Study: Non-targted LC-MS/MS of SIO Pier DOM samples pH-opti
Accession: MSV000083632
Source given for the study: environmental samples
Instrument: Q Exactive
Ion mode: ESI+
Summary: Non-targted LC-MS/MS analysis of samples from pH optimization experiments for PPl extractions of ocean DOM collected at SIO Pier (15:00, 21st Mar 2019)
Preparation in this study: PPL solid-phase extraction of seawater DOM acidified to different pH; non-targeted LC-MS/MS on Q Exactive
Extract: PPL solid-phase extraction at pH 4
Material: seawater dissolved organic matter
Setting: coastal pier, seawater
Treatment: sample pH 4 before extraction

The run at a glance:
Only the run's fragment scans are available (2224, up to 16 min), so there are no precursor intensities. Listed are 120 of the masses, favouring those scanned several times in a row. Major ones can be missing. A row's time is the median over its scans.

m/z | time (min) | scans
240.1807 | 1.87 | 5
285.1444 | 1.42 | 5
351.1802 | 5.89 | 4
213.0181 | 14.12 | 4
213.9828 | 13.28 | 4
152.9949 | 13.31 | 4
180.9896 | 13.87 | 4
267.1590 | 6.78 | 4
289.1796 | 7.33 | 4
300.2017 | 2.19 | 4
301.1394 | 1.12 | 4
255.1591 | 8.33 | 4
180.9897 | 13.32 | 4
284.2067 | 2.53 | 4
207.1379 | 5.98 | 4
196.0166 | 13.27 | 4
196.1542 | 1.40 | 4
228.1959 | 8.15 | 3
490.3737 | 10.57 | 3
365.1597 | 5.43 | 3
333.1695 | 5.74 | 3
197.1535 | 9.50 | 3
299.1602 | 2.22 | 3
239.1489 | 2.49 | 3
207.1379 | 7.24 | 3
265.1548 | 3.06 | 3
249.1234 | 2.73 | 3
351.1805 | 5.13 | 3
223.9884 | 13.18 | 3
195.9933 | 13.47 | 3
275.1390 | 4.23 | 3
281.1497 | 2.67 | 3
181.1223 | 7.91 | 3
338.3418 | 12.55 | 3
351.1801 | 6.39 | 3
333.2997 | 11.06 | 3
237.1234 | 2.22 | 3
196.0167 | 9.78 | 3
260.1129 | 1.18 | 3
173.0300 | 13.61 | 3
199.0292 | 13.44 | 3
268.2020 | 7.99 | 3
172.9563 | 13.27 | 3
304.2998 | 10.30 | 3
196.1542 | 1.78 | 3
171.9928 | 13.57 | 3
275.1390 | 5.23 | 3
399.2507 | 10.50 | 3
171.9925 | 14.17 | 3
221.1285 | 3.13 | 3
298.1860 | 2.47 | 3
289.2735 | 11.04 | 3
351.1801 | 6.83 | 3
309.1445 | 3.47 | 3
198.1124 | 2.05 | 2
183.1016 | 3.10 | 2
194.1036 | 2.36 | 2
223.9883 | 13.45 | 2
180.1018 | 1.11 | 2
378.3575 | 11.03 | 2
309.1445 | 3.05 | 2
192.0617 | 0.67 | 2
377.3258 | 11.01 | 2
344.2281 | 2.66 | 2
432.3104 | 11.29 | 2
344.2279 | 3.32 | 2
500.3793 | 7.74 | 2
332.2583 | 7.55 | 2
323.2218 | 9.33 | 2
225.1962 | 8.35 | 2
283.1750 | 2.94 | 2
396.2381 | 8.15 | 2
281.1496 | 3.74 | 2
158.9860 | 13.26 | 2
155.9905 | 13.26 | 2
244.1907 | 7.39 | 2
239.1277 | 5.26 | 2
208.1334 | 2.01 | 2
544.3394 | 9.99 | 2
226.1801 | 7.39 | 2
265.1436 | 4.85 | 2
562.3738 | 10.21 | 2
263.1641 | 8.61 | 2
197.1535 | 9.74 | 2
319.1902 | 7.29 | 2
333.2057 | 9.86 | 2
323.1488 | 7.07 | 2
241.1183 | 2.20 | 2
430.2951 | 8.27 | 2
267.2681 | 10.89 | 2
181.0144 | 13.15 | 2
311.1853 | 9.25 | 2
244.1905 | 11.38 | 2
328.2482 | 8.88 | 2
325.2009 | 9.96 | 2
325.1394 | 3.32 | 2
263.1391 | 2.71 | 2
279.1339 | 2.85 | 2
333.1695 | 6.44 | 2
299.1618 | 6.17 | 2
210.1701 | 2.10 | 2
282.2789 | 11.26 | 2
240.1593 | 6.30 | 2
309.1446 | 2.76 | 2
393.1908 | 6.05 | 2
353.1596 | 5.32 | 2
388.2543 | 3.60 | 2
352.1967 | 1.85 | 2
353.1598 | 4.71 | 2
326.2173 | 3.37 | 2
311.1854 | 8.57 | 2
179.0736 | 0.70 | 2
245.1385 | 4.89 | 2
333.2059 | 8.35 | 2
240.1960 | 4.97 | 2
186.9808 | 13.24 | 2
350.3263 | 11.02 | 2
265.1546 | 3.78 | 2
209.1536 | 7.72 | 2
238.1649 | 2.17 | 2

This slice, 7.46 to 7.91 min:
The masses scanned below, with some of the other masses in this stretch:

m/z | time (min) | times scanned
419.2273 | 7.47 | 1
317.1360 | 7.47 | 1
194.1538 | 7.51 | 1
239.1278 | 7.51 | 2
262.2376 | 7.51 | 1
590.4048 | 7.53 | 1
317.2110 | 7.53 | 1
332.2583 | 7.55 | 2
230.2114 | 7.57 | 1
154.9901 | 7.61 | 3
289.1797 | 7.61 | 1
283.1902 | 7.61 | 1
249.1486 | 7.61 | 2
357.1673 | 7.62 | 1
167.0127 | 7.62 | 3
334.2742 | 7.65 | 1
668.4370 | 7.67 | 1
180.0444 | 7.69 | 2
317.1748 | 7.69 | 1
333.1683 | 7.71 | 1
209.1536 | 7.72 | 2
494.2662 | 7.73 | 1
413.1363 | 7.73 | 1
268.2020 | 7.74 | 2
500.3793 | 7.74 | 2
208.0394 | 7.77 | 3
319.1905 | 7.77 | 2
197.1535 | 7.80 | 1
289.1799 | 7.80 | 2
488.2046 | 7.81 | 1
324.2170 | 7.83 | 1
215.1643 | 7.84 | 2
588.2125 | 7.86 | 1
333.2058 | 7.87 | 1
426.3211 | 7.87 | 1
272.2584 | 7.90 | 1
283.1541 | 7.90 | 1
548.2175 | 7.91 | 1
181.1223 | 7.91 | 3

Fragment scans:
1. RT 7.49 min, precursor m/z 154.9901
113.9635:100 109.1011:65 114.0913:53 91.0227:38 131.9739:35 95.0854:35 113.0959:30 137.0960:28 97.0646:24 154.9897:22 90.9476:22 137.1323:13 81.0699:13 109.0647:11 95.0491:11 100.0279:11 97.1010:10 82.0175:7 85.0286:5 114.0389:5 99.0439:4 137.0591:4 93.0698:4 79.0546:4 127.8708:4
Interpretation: Probably not a sample metabolite as such: iron adduct ion, FeC4H7N2O+. A better scan would help confirm this. Confidence 0.89.

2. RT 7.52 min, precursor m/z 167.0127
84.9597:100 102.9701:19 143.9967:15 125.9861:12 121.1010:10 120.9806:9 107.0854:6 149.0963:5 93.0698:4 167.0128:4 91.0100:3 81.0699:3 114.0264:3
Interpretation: Likely inorganic or metal-containing ion. Confidence 0.80.

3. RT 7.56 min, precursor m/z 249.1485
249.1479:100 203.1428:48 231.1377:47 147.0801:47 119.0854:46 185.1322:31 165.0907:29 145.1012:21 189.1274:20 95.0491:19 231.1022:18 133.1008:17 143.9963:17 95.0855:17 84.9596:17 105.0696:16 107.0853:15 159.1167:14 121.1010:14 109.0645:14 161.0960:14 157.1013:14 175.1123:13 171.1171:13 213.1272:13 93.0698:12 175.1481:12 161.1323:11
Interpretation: Ion C15H21O3+, likely [M+H]+ of C15H20O3; structure open. Confidence 0.78.

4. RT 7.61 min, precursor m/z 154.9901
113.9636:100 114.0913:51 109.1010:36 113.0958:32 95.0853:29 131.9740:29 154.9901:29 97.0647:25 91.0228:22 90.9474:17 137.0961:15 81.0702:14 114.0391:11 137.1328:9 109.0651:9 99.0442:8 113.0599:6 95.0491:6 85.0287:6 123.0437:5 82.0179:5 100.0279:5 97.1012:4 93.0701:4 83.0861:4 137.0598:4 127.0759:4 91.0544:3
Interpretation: Unknown.

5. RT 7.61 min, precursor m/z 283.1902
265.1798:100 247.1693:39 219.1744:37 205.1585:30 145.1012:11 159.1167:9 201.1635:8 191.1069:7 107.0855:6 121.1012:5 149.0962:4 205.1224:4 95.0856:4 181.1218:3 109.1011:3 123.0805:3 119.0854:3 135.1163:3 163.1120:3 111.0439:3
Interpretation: Assigned ions: 265.1798 C16H25O3+, 247.1693 C16H23O2+, 219.1744 C15H23O+, 205.1585 C14H21O+, 201.1635 C15H21+, 145.1012 C11H13+. Ion C16H27O4+, likely [M+H]+ of C16H26O4; structure open. Confidence 0.98.

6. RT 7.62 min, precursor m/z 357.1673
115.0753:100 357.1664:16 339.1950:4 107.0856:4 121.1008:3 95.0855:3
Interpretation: The ion is C19H26NaO5+. This ion alone may not settle the call. Confidence 0.96.

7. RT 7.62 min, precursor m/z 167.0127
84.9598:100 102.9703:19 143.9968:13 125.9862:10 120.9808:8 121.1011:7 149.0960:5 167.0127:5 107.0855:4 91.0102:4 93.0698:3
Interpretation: Likely inorganic or metal-containing ion. Confidence 0.80.

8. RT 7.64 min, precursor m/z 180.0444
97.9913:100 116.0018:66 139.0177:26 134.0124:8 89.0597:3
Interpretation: Probably not a sample metabolite as such: calcium adduct ion, CaC6H10N3O+. Confidence 0.90.

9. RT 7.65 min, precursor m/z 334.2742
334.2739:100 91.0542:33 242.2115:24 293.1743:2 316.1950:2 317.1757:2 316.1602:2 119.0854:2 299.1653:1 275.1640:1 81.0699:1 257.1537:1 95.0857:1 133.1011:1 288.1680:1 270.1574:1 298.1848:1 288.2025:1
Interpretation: Assigned product ions: 242.2115 C14H28NO2+, 119.0854 C9H11+, 91.0542 C7H7+. Ion C21H36NO2+, likely [M]+ of C21H36NO2; structure open. Confidence 0.89.
Ranked candidates for C21H36NO2 [M]+:
  C[N+](C)(CCCCCCCCCCCC(=O)O)Cc1ccccc1 (in silico): 0.19
  benzyl-(2-decoxy-2-oxoethyl)-dimethylazanium, CCCCCCCCCCOC(=O)C[N+](C)(C)Cc1ccccc1: 0.05
  something else: 0.76

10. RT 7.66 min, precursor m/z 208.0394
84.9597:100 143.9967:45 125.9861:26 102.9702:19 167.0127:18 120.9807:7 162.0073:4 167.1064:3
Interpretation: Probably not a sample metabolite as such: calcium adduct ion, CaC7H10N3O2+. Confidence 0.80.

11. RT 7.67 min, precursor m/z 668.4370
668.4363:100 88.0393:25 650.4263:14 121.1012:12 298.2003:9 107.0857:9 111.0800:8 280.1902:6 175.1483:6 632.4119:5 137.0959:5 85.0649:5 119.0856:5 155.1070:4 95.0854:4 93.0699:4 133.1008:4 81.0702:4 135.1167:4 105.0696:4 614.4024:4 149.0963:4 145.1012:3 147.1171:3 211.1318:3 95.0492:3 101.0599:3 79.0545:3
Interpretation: The ion is C36H62NO10+. Confidence 0.99.

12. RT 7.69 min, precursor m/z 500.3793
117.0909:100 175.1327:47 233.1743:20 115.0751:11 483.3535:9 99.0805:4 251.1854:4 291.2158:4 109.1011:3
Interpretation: [M+NH4]+ of C24H50O9, probably PPG (8), CC(O)COC(C)COC(C)COC(C)COC(C)COC(C)COC(C)COC(C)CO. Confidence 0.76. Likely class: Organooxygen compounds.
Ranked candidates for C24H50O9 [M+NH4]+:
  PPG (8), CC(O)COC(C)COC(C)COC(C)COC(C)COC(C)COC(C)COC(C)CO: 0.76
  OCCCOCCCOCCCOCCCOCCCOCCCOCCCOCCCO: 0.05
  CC(O)COC(C)COC(C)COC(C)COCC(C)OCC(C)OCC(C)OCC(C)O: 0.04
  something else: 0.15

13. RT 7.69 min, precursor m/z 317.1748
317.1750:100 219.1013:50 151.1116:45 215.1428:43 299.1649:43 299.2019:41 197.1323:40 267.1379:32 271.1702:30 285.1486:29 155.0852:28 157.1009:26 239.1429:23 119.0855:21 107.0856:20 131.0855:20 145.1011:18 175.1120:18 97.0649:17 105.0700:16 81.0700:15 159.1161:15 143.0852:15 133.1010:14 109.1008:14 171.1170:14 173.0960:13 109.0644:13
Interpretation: Peaks explained: 299.1649 C19H23O3+, 219.1013 C13H15O3+, 215.1428 C15H19O+, 151.1116 C10H15O+. The ion is C19H25O4+. Confidence 1.00.

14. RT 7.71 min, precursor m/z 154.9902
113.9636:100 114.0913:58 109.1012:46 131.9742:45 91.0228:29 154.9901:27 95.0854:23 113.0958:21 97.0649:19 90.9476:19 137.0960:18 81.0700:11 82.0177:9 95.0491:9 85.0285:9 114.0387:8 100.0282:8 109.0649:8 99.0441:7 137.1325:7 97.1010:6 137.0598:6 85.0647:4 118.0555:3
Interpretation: Not annotated.

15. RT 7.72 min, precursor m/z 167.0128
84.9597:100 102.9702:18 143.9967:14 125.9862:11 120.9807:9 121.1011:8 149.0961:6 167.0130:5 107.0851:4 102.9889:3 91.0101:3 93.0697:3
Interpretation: Likely inorganic or metal-containing ion. Confidence 0.80.

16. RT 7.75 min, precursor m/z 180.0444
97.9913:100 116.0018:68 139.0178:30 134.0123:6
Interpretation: Probably not a sample metabolite as such: calcium adduct ion, CaC6H10N3O+. Confidence 0.90.

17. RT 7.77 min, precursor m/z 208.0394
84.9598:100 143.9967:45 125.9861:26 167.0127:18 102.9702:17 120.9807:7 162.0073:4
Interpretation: Probably not a sample metabolite as such: calcium adduct ion, CaC7H10N3O2+. Confidence 0.60.

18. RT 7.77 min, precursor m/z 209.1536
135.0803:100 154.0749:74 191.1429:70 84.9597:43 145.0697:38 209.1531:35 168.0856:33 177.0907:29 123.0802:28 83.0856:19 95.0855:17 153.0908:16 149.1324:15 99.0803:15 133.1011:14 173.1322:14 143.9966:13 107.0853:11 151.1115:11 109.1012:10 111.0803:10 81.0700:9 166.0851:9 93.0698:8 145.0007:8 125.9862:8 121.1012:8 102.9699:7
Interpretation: Neutral losses: H2O to 191.1429, 2 H2O to 173.1322, C4H8 to 153.0908, C2H4O2 to 149.1324. Ion C13H21O2+, likely [M+H]+ of C13H20O2; structure open. Confidence 0.79.
Ranked candidates for C13H20O2 [M+H]+:
  CC(=O)C=CC12OC1(C)CCCC2(C)C: 0.10
  something else: 0.90

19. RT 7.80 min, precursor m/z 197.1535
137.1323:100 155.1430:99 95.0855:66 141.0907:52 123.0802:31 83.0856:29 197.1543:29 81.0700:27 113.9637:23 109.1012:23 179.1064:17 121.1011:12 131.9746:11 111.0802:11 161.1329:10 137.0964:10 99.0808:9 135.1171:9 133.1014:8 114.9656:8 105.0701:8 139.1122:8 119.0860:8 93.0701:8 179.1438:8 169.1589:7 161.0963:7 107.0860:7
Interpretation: Peaks explained: 155.1430 C10H19O+, 137.1323 C10H17+, 95.0855 C7H11+. The ion is C12H21O2+. Confidence 1.00.

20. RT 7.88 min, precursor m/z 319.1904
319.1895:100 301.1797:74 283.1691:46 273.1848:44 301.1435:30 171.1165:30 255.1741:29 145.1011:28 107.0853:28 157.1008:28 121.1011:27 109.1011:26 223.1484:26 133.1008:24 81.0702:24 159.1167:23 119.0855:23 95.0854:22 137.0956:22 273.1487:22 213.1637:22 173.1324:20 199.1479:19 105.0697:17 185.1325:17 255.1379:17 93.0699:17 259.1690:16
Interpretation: The ion is C19H27O4+. Confidence 1.00.

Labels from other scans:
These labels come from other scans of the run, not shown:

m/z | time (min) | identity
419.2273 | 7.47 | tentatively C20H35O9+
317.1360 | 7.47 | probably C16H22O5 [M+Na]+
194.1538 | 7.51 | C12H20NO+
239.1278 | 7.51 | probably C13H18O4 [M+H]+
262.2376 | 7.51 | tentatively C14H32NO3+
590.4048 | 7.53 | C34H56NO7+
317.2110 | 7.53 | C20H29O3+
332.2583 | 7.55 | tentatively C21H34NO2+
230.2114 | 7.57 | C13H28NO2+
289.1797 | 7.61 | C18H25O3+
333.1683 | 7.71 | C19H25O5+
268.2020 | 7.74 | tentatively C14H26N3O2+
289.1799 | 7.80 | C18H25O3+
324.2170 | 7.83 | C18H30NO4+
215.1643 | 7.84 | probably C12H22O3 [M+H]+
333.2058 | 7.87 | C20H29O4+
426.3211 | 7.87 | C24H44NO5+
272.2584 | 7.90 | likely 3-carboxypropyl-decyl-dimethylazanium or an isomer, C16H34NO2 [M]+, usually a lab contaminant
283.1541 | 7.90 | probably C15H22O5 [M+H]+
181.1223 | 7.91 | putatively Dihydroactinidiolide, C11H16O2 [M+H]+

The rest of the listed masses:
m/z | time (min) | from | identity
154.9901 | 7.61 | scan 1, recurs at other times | probably an iron adduct ion (perhaps background, or a peak's tail)
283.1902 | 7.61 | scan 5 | probably C16H26O4 [M+H]+
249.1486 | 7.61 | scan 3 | probably C15H20O3 [M+H]+
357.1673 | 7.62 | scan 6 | probably C19H26NaO5+
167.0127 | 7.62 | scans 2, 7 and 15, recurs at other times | probably an inorganic or metal-containing ion (perhaps background, or a peak's tail)
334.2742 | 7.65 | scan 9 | probably C21H36NO2 [M]+
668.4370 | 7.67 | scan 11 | C36H62NO10+
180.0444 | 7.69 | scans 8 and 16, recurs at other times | probably a calcium adduct ion (perhaps background, or a peak's tail)
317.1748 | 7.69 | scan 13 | C19H25O4+
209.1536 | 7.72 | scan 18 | probably C13H20O2 [M+H]+
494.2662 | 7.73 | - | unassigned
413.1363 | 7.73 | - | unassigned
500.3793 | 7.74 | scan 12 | likely PPG (8), C24H50O9 [M+NH4]+, usually a lab contaminant
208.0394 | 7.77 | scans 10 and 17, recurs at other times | probably a calcium adduct ion (perhaps background, or a peak's tail)
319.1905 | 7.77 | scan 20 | C19H27O4+
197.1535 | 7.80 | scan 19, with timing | probably [M+H-H2O]+ of the molecule that gives 215.1643 (C12H22O3)
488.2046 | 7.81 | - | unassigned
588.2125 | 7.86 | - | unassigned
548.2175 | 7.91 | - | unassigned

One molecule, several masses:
- At 7.84 min, 2 masses probably come from one molecule, C12H22O3: 215.1643 [M+H]+ and 197.1535 [M+H-H2O]+.